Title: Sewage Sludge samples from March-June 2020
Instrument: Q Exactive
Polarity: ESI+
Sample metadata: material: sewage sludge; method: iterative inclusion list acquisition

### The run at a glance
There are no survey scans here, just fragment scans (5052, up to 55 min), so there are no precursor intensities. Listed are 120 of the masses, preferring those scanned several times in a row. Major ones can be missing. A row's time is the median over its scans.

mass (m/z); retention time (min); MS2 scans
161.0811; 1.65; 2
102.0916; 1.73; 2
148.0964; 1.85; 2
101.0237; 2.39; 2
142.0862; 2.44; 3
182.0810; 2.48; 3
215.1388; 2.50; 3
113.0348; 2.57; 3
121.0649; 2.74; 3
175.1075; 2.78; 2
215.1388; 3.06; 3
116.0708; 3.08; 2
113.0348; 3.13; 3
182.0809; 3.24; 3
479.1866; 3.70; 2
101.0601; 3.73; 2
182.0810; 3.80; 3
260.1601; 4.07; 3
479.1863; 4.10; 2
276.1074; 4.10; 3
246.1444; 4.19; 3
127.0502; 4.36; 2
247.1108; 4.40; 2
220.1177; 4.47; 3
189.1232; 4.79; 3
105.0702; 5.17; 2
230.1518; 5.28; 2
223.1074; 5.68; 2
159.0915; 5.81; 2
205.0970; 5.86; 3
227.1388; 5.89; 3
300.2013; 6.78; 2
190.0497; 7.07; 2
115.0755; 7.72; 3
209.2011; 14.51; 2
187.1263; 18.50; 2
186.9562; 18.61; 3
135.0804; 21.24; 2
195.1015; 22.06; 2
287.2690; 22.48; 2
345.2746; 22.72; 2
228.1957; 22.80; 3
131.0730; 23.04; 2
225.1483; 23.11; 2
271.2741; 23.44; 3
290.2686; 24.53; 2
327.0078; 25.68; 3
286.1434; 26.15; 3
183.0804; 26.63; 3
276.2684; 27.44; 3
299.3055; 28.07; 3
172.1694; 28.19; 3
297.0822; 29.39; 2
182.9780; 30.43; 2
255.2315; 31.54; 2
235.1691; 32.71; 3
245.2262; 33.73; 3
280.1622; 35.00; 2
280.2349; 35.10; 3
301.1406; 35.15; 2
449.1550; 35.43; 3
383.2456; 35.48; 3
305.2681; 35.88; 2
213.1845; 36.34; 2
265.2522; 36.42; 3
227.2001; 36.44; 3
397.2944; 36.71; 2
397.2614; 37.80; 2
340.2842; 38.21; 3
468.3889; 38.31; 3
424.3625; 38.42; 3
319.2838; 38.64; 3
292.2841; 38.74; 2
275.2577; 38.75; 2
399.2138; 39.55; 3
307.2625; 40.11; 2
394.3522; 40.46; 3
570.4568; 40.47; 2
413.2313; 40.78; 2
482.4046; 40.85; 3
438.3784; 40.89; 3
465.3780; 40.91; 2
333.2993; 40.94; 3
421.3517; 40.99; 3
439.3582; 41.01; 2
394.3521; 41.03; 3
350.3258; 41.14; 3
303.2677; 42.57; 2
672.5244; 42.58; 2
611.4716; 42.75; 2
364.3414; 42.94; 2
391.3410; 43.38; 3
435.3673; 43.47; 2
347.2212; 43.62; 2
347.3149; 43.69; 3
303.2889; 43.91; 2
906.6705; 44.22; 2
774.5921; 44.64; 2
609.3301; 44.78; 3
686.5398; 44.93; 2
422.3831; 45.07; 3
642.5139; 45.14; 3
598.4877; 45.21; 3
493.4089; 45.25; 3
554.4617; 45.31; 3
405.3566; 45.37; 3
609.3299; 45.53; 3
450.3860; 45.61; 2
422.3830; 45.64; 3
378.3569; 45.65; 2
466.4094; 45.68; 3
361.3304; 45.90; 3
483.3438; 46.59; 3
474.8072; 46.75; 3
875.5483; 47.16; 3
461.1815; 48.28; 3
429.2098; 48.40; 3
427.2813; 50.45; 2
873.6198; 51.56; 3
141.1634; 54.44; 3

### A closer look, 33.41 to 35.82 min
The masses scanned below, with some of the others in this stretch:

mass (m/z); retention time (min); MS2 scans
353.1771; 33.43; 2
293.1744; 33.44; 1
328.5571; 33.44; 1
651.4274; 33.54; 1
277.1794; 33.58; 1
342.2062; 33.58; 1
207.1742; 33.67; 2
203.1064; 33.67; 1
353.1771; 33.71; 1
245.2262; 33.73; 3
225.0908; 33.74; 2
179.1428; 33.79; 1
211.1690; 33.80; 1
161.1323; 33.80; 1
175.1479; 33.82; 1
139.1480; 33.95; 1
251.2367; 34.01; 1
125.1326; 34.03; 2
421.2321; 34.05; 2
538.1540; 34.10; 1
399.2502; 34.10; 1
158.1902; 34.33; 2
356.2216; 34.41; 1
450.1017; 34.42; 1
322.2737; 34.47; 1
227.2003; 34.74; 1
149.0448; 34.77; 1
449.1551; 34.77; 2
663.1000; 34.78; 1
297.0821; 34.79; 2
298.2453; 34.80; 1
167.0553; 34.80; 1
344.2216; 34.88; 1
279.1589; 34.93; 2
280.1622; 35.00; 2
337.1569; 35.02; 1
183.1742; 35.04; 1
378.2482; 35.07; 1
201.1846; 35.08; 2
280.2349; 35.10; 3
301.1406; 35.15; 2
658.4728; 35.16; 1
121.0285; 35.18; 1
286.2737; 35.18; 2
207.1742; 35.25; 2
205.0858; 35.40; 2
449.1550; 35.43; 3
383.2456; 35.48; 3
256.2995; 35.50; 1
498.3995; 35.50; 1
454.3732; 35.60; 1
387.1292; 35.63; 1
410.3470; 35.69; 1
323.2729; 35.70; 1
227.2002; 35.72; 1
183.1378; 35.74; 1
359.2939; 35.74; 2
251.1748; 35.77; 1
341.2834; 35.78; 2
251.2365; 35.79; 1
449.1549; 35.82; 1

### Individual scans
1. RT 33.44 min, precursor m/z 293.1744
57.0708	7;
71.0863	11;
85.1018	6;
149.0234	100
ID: Ion C17H25O4+, likely [M+H]+ of C17H24O4; structure open. Estimated probability 0.99.
Candidates for C17H24O4 [M+H]+, with the chance of each: 18% monoisononyl phthalate, CC(C)CCCCCCOC(=O)c1ccccc1C(=O)O; 17% 2-nonoxycarbonylbenzoic acid, CCCCCCCCCOC(=O)c1ccccc1C(=O)O; 65% something else

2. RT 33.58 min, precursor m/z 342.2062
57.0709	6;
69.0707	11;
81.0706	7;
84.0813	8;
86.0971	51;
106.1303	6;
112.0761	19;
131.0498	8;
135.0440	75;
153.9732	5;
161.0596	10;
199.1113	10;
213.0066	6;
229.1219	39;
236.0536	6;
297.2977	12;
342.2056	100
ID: Composition C21H28NO3+; not identified further. Estimated probability 1.00. Class: Benzodioxoles.

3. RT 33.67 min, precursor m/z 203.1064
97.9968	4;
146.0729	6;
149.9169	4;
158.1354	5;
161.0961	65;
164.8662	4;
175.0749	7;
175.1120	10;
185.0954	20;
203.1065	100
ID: Tentative composition C13H15O2+. The call may need more than this one scan. Estimated probability 0.84.

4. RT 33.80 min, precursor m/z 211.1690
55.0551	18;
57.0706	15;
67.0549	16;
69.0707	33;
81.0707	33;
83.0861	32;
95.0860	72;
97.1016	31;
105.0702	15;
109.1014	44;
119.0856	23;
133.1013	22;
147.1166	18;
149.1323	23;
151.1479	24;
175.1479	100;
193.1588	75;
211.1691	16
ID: Composition C13H23O2+; not identified further. Estimated probability 1.00.

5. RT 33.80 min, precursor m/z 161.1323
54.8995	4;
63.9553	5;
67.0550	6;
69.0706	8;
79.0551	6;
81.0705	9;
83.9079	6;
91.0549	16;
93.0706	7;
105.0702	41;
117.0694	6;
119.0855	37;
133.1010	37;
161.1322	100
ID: Composition C12H17+; not identified further. Estimated probability 0.99.

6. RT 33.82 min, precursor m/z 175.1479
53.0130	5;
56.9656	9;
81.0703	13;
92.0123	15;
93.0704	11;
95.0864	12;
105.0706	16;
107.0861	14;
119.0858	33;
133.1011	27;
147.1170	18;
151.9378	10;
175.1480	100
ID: Assigned ions: 133.1011 C10H13+, 119.0858 C9H11+. Composition C13H19+; not identified further. Estimated probability 1.00.
Candidates for C13H20O [M+H-H2O]+, with the chance of each: 12% 2,5,5-trimethyl-1,3,6,7-tetrahydronaphthalen-2-ol, CC1(O)CC=C2C(=CCCC2(C)C)C1; 3% CC1=CC2=CC(O)CC(C)(C)C2CC1 (in silico); 85% something else

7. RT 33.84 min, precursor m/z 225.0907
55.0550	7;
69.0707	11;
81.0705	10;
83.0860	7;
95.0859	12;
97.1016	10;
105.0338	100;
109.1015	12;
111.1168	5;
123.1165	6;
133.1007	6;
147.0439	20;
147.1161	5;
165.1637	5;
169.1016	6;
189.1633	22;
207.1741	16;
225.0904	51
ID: Peaks explained: 147.0439 C9H7O2+, 105.0338 C7H5O+, 55.0550 C4H7+. Ion C15H13O2+, likely [M+H]+ of C15H12O2; structure open. Estimated probability 0.94.
Candidates for C15H12O2 [M+H]+, with the chance of each: 38% Dibenzoylmethane, O=C(CC(=O)c1ccccc1)c1ccccc1; 9% 4-Hydroxychalcone, O=C(C=Cc1ccc(O)cc1)c1ccccc1; 53% something else

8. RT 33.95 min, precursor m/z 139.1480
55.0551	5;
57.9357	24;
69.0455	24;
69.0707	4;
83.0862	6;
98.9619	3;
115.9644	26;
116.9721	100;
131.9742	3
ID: Tentative composition C10H19+. The call may need more than this one scan. Some main peaks are unassigned, so the spectrum may be mixed.

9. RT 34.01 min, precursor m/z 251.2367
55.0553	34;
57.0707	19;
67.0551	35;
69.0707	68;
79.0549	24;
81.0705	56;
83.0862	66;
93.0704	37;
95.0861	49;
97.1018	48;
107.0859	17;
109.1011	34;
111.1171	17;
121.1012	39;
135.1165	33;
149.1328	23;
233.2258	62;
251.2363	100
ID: Fragment formulas: 83.0862 C6H11+, 69.0707 C5H9+. Composition C17H31O+; not identified further. Estimated probability 1.00.

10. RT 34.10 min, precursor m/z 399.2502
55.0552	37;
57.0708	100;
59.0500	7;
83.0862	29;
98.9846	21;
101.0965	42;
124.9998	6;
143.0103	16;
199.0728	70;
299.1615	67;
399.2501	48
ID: Assigned ions: 199.0728 C6H16O5P+, 101.0965 C6H13O+, 57.0708 C4H9+. [M+H]+ of C18H39O7P: Tri(butoxyethyl)phosphate, CCCCOCCOP(=O)(OCCOCCCC)OCCOCCCC. Estimated probability 0.97. Class: Organic phosphoric acids and derivatives.
Candidates for C18H39O7P [M+H]+, with the chance of each: 97% Tri(butoxyethyl)phosphate, CCCCOCCOP(=O)(OCCOCCCC)OCCOCCCC; 3% something else

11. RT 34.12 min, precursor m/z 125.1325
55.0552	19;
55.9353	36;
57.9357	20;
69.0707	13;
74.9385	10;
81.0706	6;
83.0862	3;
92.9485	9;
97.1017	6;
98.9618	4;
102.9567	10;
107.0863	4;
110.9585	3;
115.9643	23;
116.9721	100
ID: Composition C9H17+; not identified further. Some main peaks are unassigned, so the spectrum may be mixed.

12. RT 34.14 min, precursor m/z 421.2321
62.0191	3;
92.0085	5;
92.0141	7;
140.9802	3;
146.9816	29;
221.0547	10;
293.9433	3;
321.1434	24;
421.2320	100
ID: Appears at about the same time as scan 10, and together they fit one molecule, C18H39O7P, as [M+H]+ there and [M+Na]+ here. The ion is then C18H39NaO7P+.
Candidates for C18H39O7P [M+Na]+, with the chance of each: 17% Tri(butoxyethyl)phosphate, CCCCOCCOP(=O)(OCCOCCCC)OCCOCCCC; 83% something else

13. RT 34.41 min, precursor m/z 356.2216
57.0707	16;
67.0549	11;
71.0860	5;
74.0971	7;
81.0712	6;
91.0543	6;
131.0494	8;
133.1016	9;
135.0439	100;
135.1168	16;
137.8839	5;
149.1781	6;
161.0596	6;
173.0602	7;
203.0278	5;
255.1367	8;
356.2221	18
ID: Assigned ions: 135.1168 C10H15+, 135.0439 C8H7O2+, 67.0549 C5H7+, 57.0707 C4H9+. Composition C22H30NO3+; not identified further. Estimated probability 1.00. Class: Benzodioxoles.

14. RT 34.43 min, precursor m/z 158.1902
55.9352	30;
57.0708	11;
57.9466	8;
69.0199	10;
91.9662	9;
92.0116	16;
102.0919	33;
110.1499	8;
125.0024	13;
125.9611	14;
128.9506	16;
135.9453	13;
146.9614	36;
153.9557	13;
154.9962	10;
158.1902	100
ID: Tentative composition C10H24N+.

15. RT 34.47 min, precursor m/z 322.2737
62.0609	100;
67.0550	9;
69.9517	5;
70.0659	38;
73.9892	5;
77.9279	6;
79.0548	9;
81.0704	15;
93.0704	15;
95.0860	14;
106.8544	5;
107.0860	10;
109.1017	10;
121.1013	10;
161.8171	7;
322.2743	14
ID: NAE 18:3, C20H35NO2, [M+H]+; N-acylethanolamine by its class-specific fragments.

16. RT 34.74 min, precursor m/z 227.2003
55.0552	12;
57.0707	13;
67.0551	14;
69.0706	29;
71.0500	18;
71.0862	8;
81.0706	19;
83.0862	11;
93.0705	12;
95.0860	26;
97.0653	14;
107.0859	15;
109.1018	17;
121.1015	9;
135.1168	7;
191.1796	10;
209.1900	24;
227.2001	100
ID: Composition C14H27O2+; not identified further. Estimated probability 1.00. Class: Fatty Acyls.

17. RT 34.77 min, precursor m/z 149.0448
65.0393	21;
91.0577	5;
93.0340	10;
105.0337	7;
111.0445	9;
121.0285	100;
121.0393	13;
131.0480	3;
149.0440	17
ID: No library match. No formula scored well. Fragments with one fitting formula: 111.0445 C6H7O2+.

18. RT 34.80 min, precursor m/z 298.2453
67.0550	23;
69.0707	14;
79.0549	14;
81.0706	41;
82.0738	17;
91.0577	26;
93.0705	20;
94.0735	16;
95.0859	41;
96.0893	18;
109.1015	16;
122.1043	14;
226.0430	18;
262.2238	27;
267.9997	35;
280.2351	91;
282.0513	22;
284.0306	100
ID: Composition C18H33O3+; not identified further. The selected precursor is its M+1 isotope peak.

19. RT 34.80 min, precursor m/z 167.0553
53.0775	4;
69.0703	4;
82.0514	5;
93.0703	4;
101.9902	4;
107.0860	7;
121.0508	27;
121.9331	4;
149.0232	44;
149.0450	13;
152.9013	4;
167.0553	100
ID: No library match. No formula scored well. Losses from the precursor: H2O to 149.0450, CH2O2 to 121.0508. Fragments with one fitting formula: 149.0450 C5H9O5+, 121.0508 C5H5N4+.

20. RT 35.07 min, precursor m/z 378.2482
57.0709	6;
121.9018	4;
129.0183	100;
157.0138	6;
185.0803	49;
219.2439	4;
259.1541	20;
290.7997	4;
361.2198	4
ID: Tentatively Tributyl citrate, CCCCOC(=O)CC(O)(CC(=O)OCCCC)C(=O)OCCCC (C18H32O7, [M+NH4]+). Another ion of the same compound would help confirm this. Estimated probability 0.51.

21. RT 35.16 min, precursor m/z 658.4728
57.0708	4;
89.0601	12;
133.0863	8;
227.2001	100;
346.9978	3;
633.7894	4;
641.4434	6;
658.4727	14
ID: Composition C32H68NO12+; not identified further. A better scan would help confirm this.

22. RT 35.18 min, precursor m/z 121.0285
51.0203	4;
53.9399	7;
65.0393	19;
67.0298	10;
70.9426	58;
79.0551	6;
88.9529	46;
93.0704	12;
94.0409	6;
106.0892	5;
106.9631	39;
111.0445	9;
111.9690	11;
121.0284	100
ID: Tentative composition C7H5O2+. The call may need more than this one scan.

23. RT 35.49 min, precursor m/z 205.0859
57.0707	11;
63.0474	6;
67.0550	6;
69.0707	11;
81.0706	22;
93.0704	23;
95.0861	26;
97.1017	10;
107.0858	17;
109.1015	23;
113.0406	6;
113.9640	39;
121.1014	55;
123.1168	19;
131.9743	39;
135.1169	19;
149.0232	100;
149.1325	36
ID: Tentatively Monobutyl phthalate, CCCCOC(=O)c1ccccc1C(=O)O (C12H14O4, [M+H-H2O]+). Estimated probability 0.54. Class: Benzene and substituted derivatives.
Candidates for C12H14O4 [M+H-H2O]+, with the chance of each: 54% Monobutyl phthalate, CCCCOC(=O)c1ccccc1C(=O)O; 46% something else

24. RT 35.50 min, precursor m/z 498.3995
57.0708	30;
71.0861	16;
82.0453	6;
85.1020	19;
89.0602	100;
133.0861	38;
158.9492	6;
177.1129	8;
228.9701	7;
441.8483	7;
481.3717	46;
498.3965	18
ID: Peaks explained: 133.0861 C6H13O3+, 89.0602 C4H9O2+. Tentatively CCCCCCCCCCCOCCOCCOCCOCCOCCOCCOCCO or a related isomer (C25H52O8, [M+NH4]+). Estimated probability 0.68. Class: Organooxygen compounds.

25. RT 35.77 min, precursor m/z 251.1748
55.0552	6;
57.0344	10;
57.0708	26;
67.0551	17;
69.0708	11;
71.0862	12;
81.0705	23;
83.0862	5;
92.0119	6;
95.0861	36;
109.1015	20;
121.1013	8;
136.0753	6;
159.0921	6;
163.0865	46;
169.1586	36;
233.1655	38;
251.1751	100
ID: Tentative composition C14H23N2O2+. Estimated probability 0.83.

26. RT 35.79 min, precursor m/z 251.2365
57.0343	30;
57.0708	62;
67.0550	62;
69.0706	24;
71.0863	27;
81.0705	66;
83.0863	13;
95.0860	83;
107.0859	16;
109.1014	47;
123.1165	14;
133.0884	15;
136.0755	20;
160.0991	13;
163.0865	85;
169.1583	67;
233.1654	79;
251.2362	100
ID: Fragments: 169.1583 C11H21O+, 95.0860 C7H11+, 81.0705 C6H9+, 67.0550 C5H7+. Ion C17H31O+, likely [M+H]+ of C17H30O; structure open. Estimated probability 0.79. Class: Organooxygen compounds.
Candidates for C17H30O [M+H]+, with the chance of each: 11% CCCCCCCCC(=O)C=CC1CCCCC1 (in silico); 89% something else

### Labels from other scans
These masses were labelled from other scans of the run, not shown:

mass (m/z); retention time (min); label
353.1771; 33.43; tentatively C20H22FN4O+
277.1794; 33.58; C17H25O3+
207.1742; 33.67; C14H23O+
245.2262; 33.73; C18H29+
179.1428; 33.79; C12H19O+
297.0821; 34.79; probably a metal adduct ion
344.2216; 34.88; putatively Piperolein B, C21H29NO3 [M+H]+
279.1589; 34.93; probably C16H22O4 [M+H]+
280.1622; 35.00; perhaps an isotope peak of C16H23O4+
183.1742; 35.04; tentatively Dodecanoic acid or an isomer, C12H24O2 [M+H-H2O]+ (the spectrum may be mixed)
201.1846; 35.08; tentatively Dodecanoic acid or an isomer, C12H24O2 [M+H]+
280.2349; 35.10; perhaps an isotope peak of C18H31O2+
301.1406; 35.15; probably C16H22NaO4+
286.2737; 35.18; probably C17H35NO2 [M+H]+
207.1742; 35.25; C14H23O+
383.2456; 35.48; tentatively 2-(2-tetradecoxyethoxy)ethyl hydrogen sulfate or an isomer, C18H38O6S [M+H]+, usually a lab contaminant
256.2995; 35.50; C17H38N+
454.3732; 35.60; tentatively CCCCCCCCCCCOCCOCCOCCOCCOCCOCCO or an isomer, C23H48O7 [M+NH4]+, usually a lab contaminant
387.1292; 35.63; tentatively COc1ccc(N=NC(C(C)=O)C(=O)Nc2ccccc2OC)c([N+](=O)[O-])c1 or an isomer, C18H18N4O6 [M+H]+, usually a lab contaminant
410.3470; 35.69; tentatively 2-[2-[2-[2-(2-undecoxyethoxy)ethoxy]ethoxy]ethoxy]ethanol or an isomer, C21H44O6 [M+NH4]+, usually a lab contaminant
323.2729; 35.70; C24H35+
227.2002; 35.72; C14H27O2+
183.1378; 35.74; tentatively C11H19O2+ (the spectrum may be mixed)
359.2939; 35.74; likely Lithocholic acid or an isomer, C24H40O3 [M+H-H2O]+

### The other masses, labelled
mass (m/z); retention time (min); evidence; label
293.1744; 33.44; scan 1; probably C17H24O4 [M+H]+
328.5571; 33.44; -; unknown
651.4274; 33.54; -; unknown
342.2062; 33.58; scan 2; C21H28NO3+
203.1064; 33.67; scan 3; tentatively C13H15O2+
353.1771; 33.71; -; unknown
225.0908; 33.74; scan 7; probably C15H12O2 [M+H]+
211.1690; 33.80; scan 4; C13H23O2+
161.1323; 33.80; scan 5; C12H17+
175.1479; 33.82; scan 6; C13H19+
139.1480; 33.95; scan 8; tentatively C10H19+ (the spectrum may be mixed)
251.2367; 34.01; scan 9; C17H31O+
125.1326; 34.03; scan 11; probably C9H17+ (the spectrum may be mixed)
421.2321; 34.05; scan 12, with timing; probably [M+Na]+ of the molecule that gives 399.2502 (Tri(butoxyethyl)phosphate), usually a lab contaminant
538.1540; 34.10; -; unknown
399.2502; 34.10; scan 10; Tri(butoxyethyl)phosphate, C18H39O7P [M+H]+, usually a lab contaminant
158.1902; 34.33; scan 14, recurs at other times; tentatively C10H24N+ (perhaps background, or a peak's tail)
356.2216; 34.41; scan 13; C22H30NO3+
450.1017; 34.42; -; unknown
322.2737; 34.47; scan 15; NAE 18:3, C20H35NO2 [M+H]+
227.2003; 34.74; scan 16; C14H27O2+
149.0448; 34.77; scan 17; unknown
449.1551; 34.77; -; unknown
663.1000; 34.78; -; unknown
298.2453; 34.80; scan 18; perhaps an isotope peak of C18H33O3+
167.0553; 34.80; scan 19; unknown
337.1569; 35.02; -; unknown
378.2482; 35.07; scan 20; tentatively Tributyl citrate, C18H32O7 [M+NH4]+, usually a lab contaminant
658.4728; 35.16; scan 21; probably C32H68NO12+
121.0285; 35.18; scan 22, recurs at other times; tentatively C7H5O2+ (perhaps background, or a peak's tail)
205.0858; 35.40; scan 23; tentatively Monobutyl phthalate, C12H14O4 [M+H-H2O]+, usually a lab contaminant
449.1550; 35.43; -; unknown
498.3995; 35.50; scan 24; tentatively CCCCCCCCCCCOCCOCCOCCOCCOCCOCCOCCO or an isomer, C25H52O8 [M+NH4]+, usually a lab contaminant
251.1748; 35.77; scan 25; tentatively C14H23N2O2+
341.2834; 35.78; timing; probably [M+H-2H2O]+ of the molecule that gives 359.2939 (likely Lithocholic acid or an isomer)
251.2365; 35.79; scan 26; probably C17H30O [M+H]+
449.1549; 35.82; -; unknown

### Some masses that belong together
- At 34.10 min, 2 masses probably come from one molecule, Tri(butoxyethyl)phosphate (C18H39O7P), usually a lab contaminant: 399.2502 [M+H]+ and 421.2321 [M+Na]+.
- At 35.74 min, 2 masses probably come from one molecule, likely Lithocholic acid or an isomer (C24H40O3): 359.2939 [M+H-H2O]+ and 341.2834 [M+H-2H2O]+.